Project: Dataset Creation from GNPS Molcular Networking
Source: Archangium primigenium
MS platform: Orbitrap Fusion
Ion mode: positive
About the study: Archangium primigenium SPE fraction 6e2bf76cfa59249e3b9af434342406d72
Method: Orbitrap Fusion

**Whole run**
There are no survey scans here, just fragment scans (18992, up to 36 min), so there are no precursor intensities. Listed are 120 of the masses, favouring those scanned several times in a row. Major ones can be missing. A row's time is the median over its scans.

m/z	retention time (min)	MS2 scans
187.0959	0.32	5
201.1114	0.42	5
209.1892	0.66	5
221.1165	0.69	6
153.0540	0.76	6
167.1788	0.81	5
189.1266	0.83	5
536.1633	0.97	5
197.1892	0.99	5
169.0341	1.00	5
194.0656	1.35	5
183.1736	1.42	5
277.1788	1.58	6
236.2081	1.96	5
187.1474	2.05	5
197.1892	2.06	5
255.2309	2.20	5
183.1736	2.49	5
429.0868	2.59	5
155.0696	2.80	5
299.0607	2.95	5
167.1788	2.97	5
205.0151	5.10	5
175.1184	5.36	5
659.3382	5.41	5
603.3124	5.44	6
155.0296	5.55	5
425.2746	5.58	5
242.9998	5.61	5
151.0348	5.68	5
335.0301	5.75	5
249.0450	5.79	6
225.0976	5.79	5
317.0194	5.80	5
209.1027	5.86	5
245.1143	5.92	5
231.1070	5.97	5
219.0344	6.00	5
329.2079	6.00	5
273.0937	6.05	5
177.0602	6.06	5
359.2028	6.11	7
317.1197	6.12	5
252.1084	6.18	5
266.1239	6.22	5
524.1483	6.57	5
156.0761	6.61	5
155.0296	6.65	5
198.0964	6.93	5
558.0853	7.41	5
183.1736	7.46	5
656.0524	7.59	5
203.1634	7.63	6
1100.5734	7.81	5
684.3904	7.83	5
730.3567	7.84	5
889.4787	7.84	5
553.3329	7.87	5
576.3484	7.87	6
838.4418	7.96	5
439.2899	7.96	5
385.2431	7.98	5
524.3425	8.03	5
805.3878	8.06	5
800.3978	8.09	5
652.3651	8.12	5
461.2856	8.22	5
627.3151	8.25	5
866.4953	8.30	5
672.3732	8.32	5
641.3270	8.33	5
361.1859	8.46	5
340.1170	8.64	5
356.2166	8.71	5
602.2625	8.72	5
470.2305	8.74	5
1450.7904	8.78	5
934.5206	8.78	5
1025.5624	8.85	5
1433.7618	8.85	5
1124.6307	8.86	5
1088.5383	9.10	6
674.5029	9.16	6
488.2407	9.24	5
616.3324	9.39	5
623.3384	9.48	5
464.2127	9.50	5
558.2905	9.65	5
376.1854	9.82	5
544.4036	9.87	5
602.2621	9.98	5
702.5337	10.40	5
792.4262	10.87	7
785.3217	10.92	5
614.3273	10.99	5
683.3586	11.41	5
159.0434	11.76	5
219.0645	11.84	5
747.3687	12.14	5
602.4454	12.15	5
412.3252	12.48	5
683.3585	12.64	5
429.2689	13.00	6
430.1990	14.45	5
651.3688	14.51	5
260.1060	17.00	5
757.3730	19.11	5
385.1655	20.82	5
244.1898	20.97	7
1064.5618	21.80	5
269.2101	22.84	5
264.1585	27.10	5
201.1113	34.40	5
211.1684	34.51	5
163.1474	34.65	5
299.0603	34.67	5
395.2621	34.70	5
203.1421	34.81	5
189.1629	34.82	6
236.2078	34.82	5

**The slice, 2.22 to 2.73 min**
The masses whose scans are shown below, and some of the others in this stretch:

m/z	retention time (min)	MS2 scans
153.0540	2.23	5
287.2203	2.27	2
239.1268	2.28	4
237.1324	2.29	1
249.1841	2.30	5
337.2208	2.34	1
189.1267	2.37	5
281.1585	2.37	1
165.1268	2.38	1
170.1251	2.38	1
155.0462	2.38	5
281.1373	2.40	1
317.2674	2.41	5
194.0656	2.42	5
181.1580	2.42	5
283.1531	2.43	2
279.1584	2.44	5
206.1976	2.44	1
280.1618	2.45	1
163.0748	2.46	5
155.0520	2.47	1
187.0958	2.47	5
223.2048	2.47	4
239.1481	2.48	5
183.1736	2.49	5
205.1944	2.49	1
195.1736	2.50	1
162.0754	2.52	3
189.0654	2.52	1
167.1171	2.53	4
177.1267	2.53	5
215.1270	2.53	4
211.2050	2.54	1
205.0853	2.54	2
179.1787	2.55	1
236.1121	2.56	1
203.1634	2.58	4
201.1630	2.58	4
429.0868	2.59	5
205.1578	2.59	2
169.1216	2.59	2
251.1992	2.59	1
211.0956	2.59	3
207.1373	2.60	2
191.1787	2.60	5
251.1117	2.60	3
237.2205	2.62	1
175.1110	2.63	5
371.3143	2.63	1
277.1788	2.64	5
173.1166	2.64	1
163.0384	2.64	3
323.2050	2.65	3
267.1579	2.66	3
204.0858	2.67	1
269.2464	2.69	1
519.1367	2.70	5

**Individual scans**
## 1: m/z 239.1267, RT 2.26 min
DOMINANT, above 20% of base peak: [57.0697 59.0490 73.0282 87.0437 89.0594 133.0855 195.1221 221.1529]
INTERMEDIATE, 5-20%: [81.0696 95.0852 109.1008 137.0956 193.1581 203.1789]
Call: C13H19O4+; most likely C13H18O4 as [M+H]+. No structure assigned.
Peak assignments: 57.0697: C4H9+ loss of C9H10O4; 59.0490: C3H7O+ loss of C10H12O3; 73.0282: C3H5O2+ loss of C10H14O2; 81.0696: C6H9+ loss of C7H10O4; 87.0437: C4H7O2+ loss of C9H12O2; 89.0594: C4H9O2+ loss of C9H10O2; 95.0852: C7H11+ loss of C6H8O4; 109.1008: C8H13+ loss of C5H6O4; 133.0855: C6H13O3+ loss of C7H6O; 137.0956: C9H13O+ loss of C4H6O3

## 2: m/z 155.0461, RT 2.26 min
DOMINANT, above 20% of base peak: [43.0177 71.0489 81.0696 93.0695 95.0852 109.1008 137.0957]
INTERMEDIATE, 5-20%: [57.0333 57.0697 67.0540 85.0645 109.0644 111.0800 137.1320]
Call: Neutral losses: H3PO4 to 57.0697. Fragments with one fitting formula: 71.0489 C4H7O+, 67.0540 C5H7+, 57.0697 C4H9+, 57.0333 C3H5O+, 43.0177 C2H3O+.

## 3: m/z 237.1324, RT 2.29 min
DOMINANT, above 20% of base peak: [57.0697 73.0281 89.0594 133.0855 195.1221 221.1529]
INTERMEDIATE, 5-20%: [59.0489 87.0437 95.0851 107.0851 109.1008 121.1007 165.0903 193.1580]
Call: C10H21O6+; most likely C10H20O6 as [M+H]+. No structure assigned.
Peak assignments: 57.0697: C4H9+ loss of C6H12O6; 59.0489: C3H7O+ loss of C7H14O5; 73.0281: C3H5O2+ loss of C7H16O4; 87.0437: C4H7O2+ loss of C6H14O4; 89.0594: C4H9O2+ loss of C6H12O4; 95.0851: C7H11+; 107.0851: C8H11+; 109.1008: C8H13+; 121.1007: C9H13+; 133.0855: C6H13O3+ loss of C4H8O3; 165.0903: C10H13O2+; 195.1221: C8H19O5+ loss of C2H2O

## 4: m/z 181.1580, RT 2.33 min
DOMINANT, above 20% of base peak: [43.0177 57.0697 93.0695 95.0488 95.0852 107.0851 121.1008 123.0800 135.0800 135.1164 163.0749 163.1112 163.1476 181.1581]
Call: C12H21O+; most likely C12H20O as [M+H]+. No structure assigned.
Peak assignments: 43.0177: C2H3O+ loss of C10H18; 57.0697: C4H9+ loss of C8H12O; 93.0695: C7H9+ loss of C5H12O; 95.0488: C6H7O+ loss of C6H14; 95.0852: C7H11+ loss of C5H10O; 107.0851: C8H11+ loss of C4H10O; 121.1008: C9H13+ loss of C3H8O; 123.0800: C8H11O+ loss of C4H10; 135.1164: C10H15+ loss of C2H6O; 163.1476: C12H19+ loss of H2O; 181.1581: precursor

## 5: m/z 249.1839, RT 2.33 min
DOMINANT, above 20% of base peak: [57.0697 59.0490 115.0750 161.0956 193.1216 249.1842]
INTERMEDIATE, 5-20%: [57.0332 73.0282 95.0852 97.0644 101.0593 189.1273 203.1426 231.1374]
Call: C16H25O2+; most likely C16H24O2 as [M+H]+. No structure assigned.
Peak assignments: 57.0332: C3H5O+ loss of C13H20O; 57.0697: C4H9+ loss of C12H16O2; 59.0490: C3H7O+ loss of C13H18O; 73.0282: C3H5O2+ loss of C13H20; 95.0852: C7H11+ loss of C9H14O2; 97.0644: C6H9O+ loss of C10H16O; 101.0593: C5H9O2+ loss of C11H16; 115.0750: C6H11O2+ loss of C10H14; 161.0956: C11H13O+ loss of C5H12O; 189.1273: C13H17O+ loss of C3H8O; 193.1216: C12H17O2+ loss of C4H8; 203.1426: C14H19O+ loss of C2H6O; 249.1842: precursor

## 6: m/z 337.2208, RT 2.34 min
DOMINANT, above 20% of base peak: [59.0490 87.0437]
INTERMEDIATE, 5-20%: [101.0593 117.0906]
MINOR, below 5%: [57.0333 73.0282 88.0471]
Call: C16H33O7+; most likely C16H32O7 as [M+H]+. No structure assigned.
Peak assignments: 59.0490: C3H7O+; 87.0437: C4H7O2+; 101.0593: C5H9O2+; 117.0906: C6H13O2+

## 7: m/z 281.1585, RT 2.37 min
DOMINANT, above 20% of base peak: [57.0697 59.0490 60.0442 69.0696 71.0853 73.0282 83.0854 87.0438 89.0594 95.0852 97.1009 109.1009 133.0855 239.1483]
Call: Neutral losses: C2H2O to 239.1483. Fragments with one fitting formula: 133.0855 C6H13O3+, 109.1009 C8H13+, 97.1009 C7H13+, 95.0852 C7H11+, 89.0594 C4H9O2+, 87.0438 C4H7O2+, 83.0854 C6H11+, 73.0282 C3H5O2+, 71.0853 C5H11+, 69.0696 C5H9+, 60.0442 C2H6NO+, 59.0490 C3H7O+, 57.0697 C4H9+.

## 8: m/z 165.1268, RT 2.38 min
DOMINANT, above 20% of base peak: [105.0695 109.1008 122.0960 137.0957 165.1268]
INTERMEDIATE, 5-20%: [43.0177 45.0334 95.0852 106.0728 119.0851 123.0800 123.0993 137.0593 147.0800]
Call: C11H17O+; most likely C11H16O as [M+H]+. No structure assigned.
Peak assignments: 43.0177: C2H3O+ loss of C9H14; 45.0334: C2H5O+ loss of C9H12; 95.0852: C7H11+ loss of C4H6O; 105.0695: C8H9+ loss of C3H8O; 109.1008: C8H13+ loss of C3H4O; 119.0851: C9H11+ loss of C2H6O; 123.0800: C8H11O+ loss of C3H6; 137.0957: C9H13O+ loss of C2H4; 165.1268: precursor

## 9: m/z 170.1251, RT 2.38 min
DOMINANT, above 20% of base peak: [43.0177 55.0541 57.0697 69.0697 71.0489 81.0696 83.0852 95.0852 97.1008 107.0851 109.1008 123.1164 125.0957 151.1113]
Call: C10H17O2+; most likely C10H16O2 as [M+H]+. No structure assigned. The selected precursor is its M+1 isotope peak.

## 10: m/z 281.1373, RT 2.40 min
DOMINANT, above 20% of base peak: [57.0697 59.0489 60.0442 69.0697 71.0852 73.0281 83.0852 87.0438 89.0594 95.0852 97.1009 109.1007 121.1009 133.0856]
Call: Ion formula C15H21O5+; adduct and structure open.
Peak assignments: 57.0697: C4H9+; 59.0489: C3H7O+; 69.0697: C5H9+; 71.0852: C5H11+; 73.0281: C3H5O2+; 83.0852: C6H11+ loss of C9H10O5; 87.0438: C4H7O2+ loss of C11H14O3; 89.0594: C4H9O2+ loss of C11H12O3; 95.0852: C7H11+ loss of C8H10O5; 97.1009: C7H13+ loss of C8H8O5; 109.1007: C8H13+ loss of C7H8O5; 121.1009: C9H13+ loss of C6H8O5; 133.0856: C6H13O3+ loss of C9H8O2

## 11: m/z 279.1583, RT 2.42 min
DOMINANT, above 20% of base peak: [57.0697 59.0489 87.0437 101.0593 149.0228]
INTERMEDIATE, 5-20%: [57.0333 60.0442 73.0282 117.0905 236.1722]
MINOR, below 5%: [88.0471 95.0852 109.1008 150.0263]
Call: C16H23O4+; most likely C16H22O4 as [M+H]+. No structure assigned. Likely class: Benzene and substituted derivatives.
Peak assignments: 57.0333: C3H5O+; 57.0697: C4H9+; 59.0489: C3H7O+; 73.0282: C3H5O2+; 87.0437: C4H7O2+ loss of C12H16O2; 101.0593: C5H9O2+ loss of C11H14O2; 117.0905: C6H13O2+ loss of C10H10O2; 149.0228: C8H5O3+ loss of C8H18O

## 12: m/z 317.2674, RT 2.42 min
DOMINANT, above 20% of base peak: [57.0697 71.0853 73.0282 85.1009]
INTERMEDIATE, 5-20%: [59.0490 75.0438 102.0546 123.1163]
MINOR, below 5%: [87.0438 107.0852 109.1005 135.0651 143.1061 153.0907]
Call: C18H37O4+; most likely C18H36O4 as [M+H]+. No structure assigned.
Peak assignments: 57.0697: C4H9+; 59.0490: C3H7O+; 71.0853: C5H11+; 73.0282: C3H5O2+; 75.0438: C3H7O2+; 85.1009: C6H13+; 107.0852: C8H11+; 109.1005: C8H13+; 123.1163: C9H15+; 135.0651: C5H11O4+ loss of C13H26; 143.1061: C8H15O2+ loss of C10H22O2; 153.0907: C9H13O2+

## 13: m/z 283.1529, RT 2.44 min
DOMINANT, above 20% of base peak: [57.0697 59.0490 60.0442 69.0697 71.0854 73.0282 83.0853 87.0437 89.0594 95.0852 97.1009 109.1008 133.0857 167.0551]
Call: C15H23O5+; most likely C15H22O5 as [M+H]+. No structure assigned.
Peak assignments: 57.0697: C4H9+; 59.0490: C3H7O+; 69.0697: C5H9+; 71.0854: C5H11+; 73.0282: C3H5O2+; 83.0853: C6H11+; 87.0437: C4H7O2+ loss of C11H16O3; 89.0594: C4H9O2+ loss of C11H14O3; 95.0852: C7H11+ loss of C8H12O5; 97.1009: C7H13+ loss of C8H10O5; 109.1008: C8H13+ loss of C7H10O5; 133.0857: C6H13O3+ loss of C9H10O2

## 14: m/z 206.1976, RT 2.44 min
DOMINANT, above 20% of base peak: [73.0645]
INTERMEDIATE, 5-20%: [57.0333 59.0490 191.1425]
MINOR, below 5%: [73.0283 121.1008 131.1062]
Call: Unassigned.

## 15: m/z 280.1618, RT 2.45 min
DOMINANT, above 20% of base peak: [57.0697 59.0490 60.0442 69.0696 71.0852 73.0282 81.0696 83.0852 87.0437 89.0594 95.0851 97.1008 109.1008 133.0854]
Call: C16H23O4+; most likely C16H22O4 as [M+H]+. No structure assigned. The selected precursor is its M+1 isotope peak.

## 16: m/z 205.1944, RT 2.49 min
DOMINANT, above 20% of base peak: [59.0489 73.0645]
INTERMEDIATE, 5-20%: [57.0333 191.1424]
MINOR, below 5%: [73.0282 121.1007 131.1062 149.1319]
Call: Tentative composition C15H25+. This ion alone may not settle the call. Some main peaks are unassigned, so the spectrum may be mixed.

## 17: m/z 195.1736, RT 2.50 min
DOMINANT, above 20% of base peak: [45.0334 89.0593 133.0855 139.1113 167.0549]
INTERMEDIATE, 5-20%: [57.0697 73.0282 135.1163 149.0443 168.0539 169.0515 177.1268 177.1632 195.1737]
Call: C13H23O+; most likely C13H22O as [M+H]+. No structure assigned.

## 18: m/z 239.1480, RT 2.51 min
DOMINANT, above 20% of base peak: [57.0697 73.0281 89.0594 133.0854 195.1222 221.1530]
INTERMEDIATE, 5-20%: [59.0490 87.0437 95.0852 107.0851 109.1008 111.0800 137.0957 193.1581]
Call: Tentative composition C10H23O6+. Possibly formed in the source.
Peak assignments: 57.0697: C4H9+ loss of C6H14O6; 59.0490: C3H7O+ loss of C7H16O5; 73.0281: C3H5O2+; 87.0437: C4H7O2+; 89.0594: C4H9O2+ loss of C6H14O4; 95.0852: C7H11+; 107.0851: C8H11+; 109.1008: C8H13+; 111.0800: C7H11O+; 133.0854: C6H13O3+ loss of C4H10O3; 137.0957: C9H13O+; 195.1222: C8H19O5+ loss of C2H4O

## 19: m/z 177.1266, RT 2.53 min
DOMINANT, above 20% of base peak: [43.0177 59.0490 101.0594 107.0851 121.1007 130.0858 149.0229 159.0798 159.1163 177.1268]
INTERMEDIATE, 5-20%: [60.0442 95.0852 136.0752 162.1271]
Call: C12H17O+; most likely C12H16O as [M+H]+. No structure assigned.
Peak assignments: 43.0177: C2H3O+ loss of C10H14; 59.0490: C3H7O+ loss of C9H10; 95.0852: C7H11+ loss of C5H6O; 107.0851: C8H11+ loss of C4H6O; 121.1007: C9H13+ loss of C3H4O; 159.1163: C12H15+ loss of H2O; 177.1268: precursor

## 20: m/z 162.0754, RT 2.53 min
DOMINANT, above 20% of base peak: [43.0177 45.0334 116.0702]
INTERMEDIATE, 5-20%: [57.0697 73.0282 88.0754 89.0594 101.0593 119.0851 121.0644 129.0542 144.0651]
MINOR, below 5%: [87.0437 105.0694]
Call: C6H12NO4+; most likely C6H11NO4 as [M+H]+. No structure assigned. Likely class: Carboxylic acids and derivatives.
Peak assignments: 43.0177: C2H3O+ loss of C4H9NO3; 45.0334: C2H5O+ loss of C4H7NO3; 57.0697: C4H9+ loss of C2H3NO4; 73.0282: C3H5O2+ loss of C3H7NO2; 87.0437: C4H7O2+ loss of C2H5NO2; 88.0754: C4H10NO+ loss of C2H2O3; 89.0594: C4H9O2+ loss of C2H3NO2; 101.0593: C5H9O2+ loss of CH3NO2; 116.0702: C5H10NO2+ loss of CH2O2; 144.0651: C6H10NO3+ loss of H2O

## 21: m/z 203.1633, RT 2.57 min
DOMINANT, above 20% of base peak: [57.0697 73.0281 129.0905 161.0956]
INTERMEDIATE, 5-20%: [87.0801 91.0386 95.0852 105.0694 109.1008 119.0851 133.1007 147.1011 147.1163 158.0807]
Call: C11H23O3+; most likely C11H22O3 as [M+H]+. No structure assigned.
Peak assignments: 57.0697: C4H9+ loss of C7H14O3; 73.0281: C3H5O2+ loss of C8H18O; 87.0801: C5H11O+ loss of C6H12O2; 91.0386: C3H7O3+ loss of C8H16; 95.0852: C7H11+; 105.0694: C8H9+; 109.1008: C8H13+; 119.0851: C9H11+; 129.0905: C7H13O2+ loss of C4H10O; 133.1007: C10H13+; 147.1011: C7H15O3+ loss of C4H8

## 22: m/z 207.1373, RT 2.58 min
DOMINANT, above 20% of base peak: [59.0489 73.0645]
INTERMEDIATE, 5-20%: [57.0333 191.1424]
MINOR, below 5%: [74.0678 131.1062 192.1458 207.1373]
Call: Tentative composition C13H19O2+.
Peak assignments: 57.0333: C3H5O+ loss of C10H14O; 59.0489: C3H7O+ loss of C10H12O; 73.0645: C4H9O+ loss of C9H10O; 207.1373: precursor

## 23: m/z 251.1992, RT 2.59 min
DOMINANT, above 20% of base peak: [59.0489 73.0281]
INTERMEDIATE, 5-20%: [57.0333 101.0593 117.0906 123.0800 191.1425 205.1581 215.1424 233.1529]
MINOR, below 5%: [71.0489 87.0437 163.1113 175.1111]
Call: C16H27O2+; most likely C16H26O2 as [M+H]+. No structure assigned.
Peak assignments: 57.0333: C3H5O+ loss of C13H22O; 59.0489: C3H7O+ loss of C13H20O; 71.0489: C4H7O+ loss of C12H20O; 73.0281: C3H5O2+ loss of C13H22; 87.0437: C4H7O2+ loss of C12H20; 101.0593: C5H9O2+ loss of C11H18; 117.0906: C6H13O2+ loss of C10H14; 123.0800: C8H11O+ loss of C8H16O; 163.1113: C11H15O+ loss of C5H12O; 191.1425: C13H19O+ loss of C3H8O; 205.1581: C14H21O+ loss of C2H6O

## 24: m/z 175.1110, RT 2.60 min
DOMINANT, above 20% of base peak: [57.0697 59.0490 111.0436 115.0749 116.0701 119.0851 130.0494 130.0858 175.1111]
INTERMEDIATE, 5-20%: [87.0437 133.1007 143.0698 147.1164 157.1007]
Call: Tentative composition C12H15O+.

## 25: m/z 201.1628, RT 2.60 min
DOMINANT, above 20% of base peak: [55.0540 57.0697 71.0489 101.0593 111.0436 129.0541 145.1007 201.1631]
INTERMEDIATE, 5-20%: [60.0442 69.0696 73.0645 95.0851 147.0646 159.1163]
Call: Ion formula C15H21+; adduct and structure open.
Peak assignments: 55.0540: C4H7+ loss of C11H14; 57.0697: C4H9+ loss of C11H12; 69.0696: C5H9+ loss of C10H12; 95.0851: C7H11+ loss of C8H10; 145.1007: C11H13+ loss of C4H8; 159.1163: C12H15+ loss of C3H6; 201.1631: precursor

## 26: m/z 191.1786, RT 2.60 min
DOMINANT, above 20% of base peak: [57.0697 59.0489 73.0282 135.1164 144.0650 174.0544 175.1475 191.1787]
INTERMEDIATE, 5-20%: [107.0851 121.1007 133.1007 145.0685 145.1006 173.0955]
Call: Ion formula C14H23+; adduct and structure open. This ion alone may not settle the call. Some main peaks are unassigned, so the spectrum may be mixed.

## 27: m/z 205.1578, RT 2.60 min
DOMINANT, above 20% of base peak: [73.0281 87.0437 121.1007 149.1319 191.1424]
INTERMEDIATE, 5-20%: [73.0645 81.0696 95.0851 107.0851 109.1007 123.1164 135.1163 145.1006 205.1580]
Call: Ion formula C14H21O+; adduct and structure open.
Peak assignments: 73.0645: C4H9O+ loss of C10H12; 81.0696: C6H9+ loss of C8H12O; 95.0851: C7H11+ loss of C7H10O; 107.0851: C8H11+ loss of C6H10O; 109.1007: C8H13+ loss of C6H8O; 121.1007: C9H13+ loss of C5H8O; 123.1164: C9H15+ loss of C5H6O; 135.1163: C10H15+ loss of C4H6O; 145.1006: C11H13+ loss of C3H8O; 149.1319: C11H17+ loss of C3H4O; 191.1424: C13H19O+ loss of CH2; 205.1580: precursor

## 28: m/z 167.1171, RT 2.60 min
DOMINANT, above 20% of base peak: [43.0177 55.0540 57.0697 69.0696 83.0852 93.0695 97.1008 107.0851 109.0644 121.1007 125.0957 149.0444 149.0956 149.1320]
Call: C9H15N2O+; most likely C9H14N2O as [M+H]+. No structure assigned.
Peak assignments: 43.0177: C2H3O+ loss of C7H12N2; 55.0540: C4H7+ loss of C5H8N2O; 57.0697: C4H9+ loss of C5H6N2O; 69.0696: C5H9+ loss of C4H6N2O; 83.0852: C6H11+ loss of C3H4N2O; 93.0695: C7H9+ loss of C2H6N2O; 97.1008: C7H13+ loss of C2H2N2O; 107.0851: C8H11+ loss of CH4N2O; 109.0644: C7H9O+ loss of C2H6N2; 125.0957: C8H13O+ loss of CH2N2

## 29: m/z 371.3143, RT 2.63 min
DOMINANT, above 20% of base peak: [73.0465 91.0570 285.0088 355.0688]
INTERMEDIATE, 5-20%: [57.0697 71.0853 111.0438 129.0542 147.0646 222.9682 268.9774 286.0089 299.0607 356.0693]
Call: Ion formula C22H43O4+; adduct and structure open. Some main peaks are unassigned, so the spectrum may be mixed.

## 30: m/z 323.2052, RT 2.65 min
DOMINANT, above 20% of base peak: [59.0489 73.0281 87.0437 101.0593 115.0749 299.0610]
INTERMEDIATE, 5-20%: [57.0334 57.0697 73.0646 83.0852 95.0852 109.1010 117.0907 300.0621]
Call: C15H31O7+; most likely C15H30O7 as [M+H]+. No structure assigned.
Peak assignments: 57.0334: C3H5O+; 57.0697: C4H9+; 59.0489: C3H7O+; 73.0281: C3H5O2+; 73.0646: C4H9O+; 83.0852: C6H11+; 87.0437: C4H7O2+; 95.0852: C7H11+; 101.0593: C5H9O2+; 109.1010: C8H13+; 115.0749: C6H11O2+; 117.0907: C6H13O2+

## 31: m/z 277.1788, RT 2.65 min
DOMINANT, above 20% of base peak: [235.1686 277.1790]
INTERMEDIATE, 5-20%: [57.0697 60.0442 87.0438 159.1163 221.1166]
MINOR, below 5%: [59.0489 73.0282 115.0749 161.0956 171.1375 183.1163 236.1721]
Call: Ion formula C17H25O3+; adduct and structure open.
Peak assignments: 57.0697: C4H9+; 59.0489: C3H7O+; 73.0282: C3H5O2+; 87.0438: C4H7O2+ loss of C13H18O; 115.0749: C6H11O2+ loss of C11H14O; 159.1163: C12H15+ loss of C5H10O3; 161.0956: C11H13O+ loss of C6H12O2; 171.1375: C10H19O2+ loss of C7H6O; 183.1163: C14H15+; 221.1166: C13H17O3+ loss of C4H8; 235.1686: C15H23O2+ loss of C2H2O; 277.1790: precursor

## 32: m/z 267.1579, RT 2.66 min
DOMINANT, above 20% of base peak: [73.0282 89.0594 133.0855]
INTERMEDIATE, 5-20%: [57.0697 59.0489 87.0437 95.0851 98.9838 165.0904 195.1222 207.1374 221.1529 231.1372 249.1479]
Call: Ion formula C15H23O4+; adduct and structure open.
Peak assignments: 57.0697: C4H9+; 59.0489: C3H7O+; 73.0282: C3H5O2+ loss of C12H18O2; 87.0437: C4H7O2+ loss of C11H16O2; 95.0851: C7H11+ loss of C8H12O4; 165.0904: C10H13O2+ loss of C5H10O2; 207.1374: C13H19O2+ loss of C2H4O2; 221.1529: C14H21O2+ loss of CH2O2; 231.1372: C15H19O2+ loss of 2 H2O; 249.1479: C15H21O3+ loss of H2O

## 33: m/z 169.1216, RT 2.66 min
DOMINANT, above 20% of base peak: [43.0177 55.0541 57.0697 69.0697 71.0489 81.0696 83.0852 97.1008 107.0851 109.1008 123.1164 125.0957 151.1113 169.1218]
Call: C10H17O2+; most likely C10H16O2 as [M+H]+. No structure assigned.
Peak assignments: 43.0177: C2H3O+ loss of C8H14O; 55.0541: C4H7+ loss of C6H10O2; 57.0697: C4H9+ loss of C6H8O2; 69.0697: C5H9+ loss of C5H8O2; 71.0489: C4H7O+ loss of C6H10O; 81.0696: C6H9+ loss of C4H8O2; 83.0852: C6H11+ loss of C4H6O2; 97.1008: C7H13+ loss of C3H4O2; 107.0851: C8H11+ loss of C2H6O2; 109.1008: C8H13+ loss of C2H4O2; 123.1164: C9H15+ loss of CH2O2; 125.0957: C8H13O+ loss of C2H4O; 151.1113: C10H15O+ loss of H2O; 169.1218: precursor

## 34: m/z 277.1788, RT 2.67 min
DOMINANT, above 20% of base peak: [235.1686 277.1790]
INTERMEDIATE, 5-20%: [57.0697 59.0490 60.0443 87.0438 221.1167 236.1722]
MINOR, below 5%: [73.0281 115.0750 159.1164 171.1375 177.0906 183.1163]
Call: Ion formula C17H25O3+; adduct and structure open.
Peak assignments: 57.0697: C4H9+; 59.0490: C3H7O+; 73.0281: C3H5O2+; 87.0438: C4H7O2+ loss of C13H18O; 115.0750: C6H11O2+ loss of C11H14O; 159.1164: C12H15+ loss of C5H10O3; 171.1375: C10H19O2+ loss of C7H6O; 177.0906: C11H13O2+ loss of C6H12O; 183.1163: C14H15+; 221.1167: C13H17O3+ loss of C4H8; 235.1686: C15H23O2+ loss of C2H2O; 277.1790: precursor

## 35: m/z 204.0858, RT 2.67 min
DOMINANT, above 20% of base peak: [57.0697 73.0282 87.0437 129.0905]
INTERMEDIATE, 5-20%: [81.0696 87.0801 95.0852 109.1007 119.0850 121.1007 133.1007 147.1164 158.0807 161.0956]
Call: C8H14NO5+; most likely C8H13NO5 as [M+H]+. No structure assigned.
Peak assignments: 57.0697: C4H9+ loss of C4H5NO5; 73.0282: C3H5O2+ loss of C5H9NO3; 81.0696: C6H9+ loss of C2H5NO5; 87.0437: C4H7O2+ loss of C4H7NO3; 87.0801: C5H11O+ loss of C3H3NO4; 95.0852: C7H11+ loss of CH3NO5; 129.0905: C7H13O2+ loss of CHNO3; 158.0807: C7H12NO3+ loss of CH2O2

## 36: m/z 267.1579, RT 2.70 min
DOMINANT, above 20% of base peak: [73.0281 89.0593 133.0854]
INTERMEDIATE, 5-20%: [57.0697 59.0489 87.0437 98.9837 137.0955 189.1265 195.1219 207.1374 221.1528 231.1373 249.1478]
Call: Ion formula C15H23O4+; adduct and structure open.
Peak assignments: 57.0697: C4H9+; 59.0489: C3H7O+; 73.0281: C3H5O2+ loss of C12H18O2; 87.0437: C4H7O2+ loss of C11H16O2; 137.0955: C9H13O+ loss of C6H10O3; 189.1265: C13H17O+ loss of C2H6O3; 207.1374: C13H19O2+ loss of C2H4O2; 221.1528: C14H21O2+ loss of CH2O2; 231.1373: C15H19O2+ loss of 2 H2O; 249.1478: C15H21O3+ loss of H2O

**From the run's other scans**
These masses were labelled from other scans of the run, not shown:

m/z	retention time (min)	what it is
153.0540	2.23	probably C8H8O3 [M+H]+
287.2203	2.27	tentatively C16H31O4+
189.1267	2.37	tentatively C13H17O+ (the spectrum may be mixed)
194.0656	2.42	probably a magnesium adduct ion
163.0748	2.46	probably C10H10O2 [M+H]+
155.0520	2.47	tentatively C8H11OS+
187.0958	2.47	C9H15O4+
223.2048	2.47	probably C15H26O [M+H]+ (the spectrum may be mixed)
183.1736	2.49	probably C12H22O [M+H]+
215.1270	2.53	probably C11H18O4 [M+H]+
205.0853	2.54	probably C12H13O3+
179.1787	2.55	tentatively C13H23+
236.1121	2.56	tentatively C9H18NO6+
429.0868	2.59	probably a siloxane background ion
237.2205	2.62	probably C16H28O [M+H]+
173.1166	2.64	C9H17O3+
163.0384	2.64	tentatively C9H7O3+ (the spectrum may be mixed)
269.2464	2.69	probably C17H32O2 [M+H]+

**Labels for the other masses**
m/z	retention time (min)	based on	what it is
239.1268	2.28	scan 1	probably C13H18O4 [M+H]+
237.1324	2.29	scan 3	probably C10H20O6 [M+H]+
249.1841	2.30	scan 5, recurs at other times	probably C16H24O2 [M+H]+ (perhaps background, or a peak's tail)
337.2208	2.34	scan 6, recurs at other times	probably C16H32O7 [M+H]+ (perhaps background, or a peak's tail)
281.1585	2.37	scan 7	unknown
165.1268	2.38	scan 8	probably C11H16O [M+H]+
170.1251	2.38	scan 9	perhaps an isotope peak of C10H17O2+
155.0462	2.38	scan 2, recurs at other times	unknown (perhaps background, or a peak's tail)
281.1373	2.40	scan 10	C15H21O5+
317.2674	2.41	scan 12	probably C18H36O4 [M+H]+
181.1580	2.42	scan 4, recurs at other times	probably C12H20O [M+H]+ (perhaps background, or a peak's tail)
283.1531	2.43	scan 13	probably C15H22O5 [M+H]+
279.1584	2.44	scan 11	probably C16H22O4 [M+H]+
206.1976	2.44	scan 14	unknown
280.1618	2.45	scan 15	perhaps an isotope peak of C16H23O4+
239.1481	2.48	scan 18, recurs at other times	tentatively C10H23O6+ (perhaps background, or a peak's tail)
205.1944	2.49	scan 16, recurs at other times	tentatively C15H25+ (the spectrum may be mixed) (perhaps background, or a peak's tail)
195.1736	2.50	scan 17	probably C13H22O [M+H]+
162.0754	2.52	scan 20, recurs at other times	probably C6H11NO4 [M+H]+ (perhaps background, or a peak's tail)
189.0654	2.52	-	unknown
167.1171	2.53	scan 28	probably C9H14N2O [M+H]+
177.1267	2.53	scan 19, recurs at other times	probably C12H16O [M+H]+ (perhaps background, or a peak's tail)
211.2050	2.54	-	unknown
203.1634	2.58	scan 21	probably C11H22O3 [M+H]+
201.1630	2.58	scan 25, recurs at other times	C15H21+ (perhaps background, or a peak's tail)
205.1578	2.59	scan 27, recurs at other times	C14H21O+ (perhaps background, or a peak's tail)
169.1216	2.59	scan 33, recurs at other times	probably C10H16O2 [M+H]+ (perhaps background, or a peak's tail)
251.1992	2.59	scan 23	probably C16H26O2 [M+H]+
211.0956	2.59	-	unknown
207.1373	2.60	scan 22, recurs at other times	tentatively C13H19O2+ (perhaps background, or a peak's tail)
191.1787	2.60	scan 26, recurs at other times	probably C14H23+ (the spectrum may be mixed) (perhaps background, or a peak's tail)
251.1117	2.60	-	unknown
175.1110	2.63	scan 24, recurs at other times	tentatively C12H15O+ (perhaps background, or a peak's tail)
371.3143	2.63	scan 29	probably C22H43O4+ (the spectrum may be mixed)
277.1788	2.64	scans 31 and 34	C17H25O3+
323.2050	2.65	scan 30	probably C15H30O7 [M+H]+
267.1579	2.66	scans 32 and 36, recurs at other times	C15H23O4+ (perhaps background, or a peak's tail)
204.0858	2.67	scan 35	probably C8H13NO5 [M+H]+
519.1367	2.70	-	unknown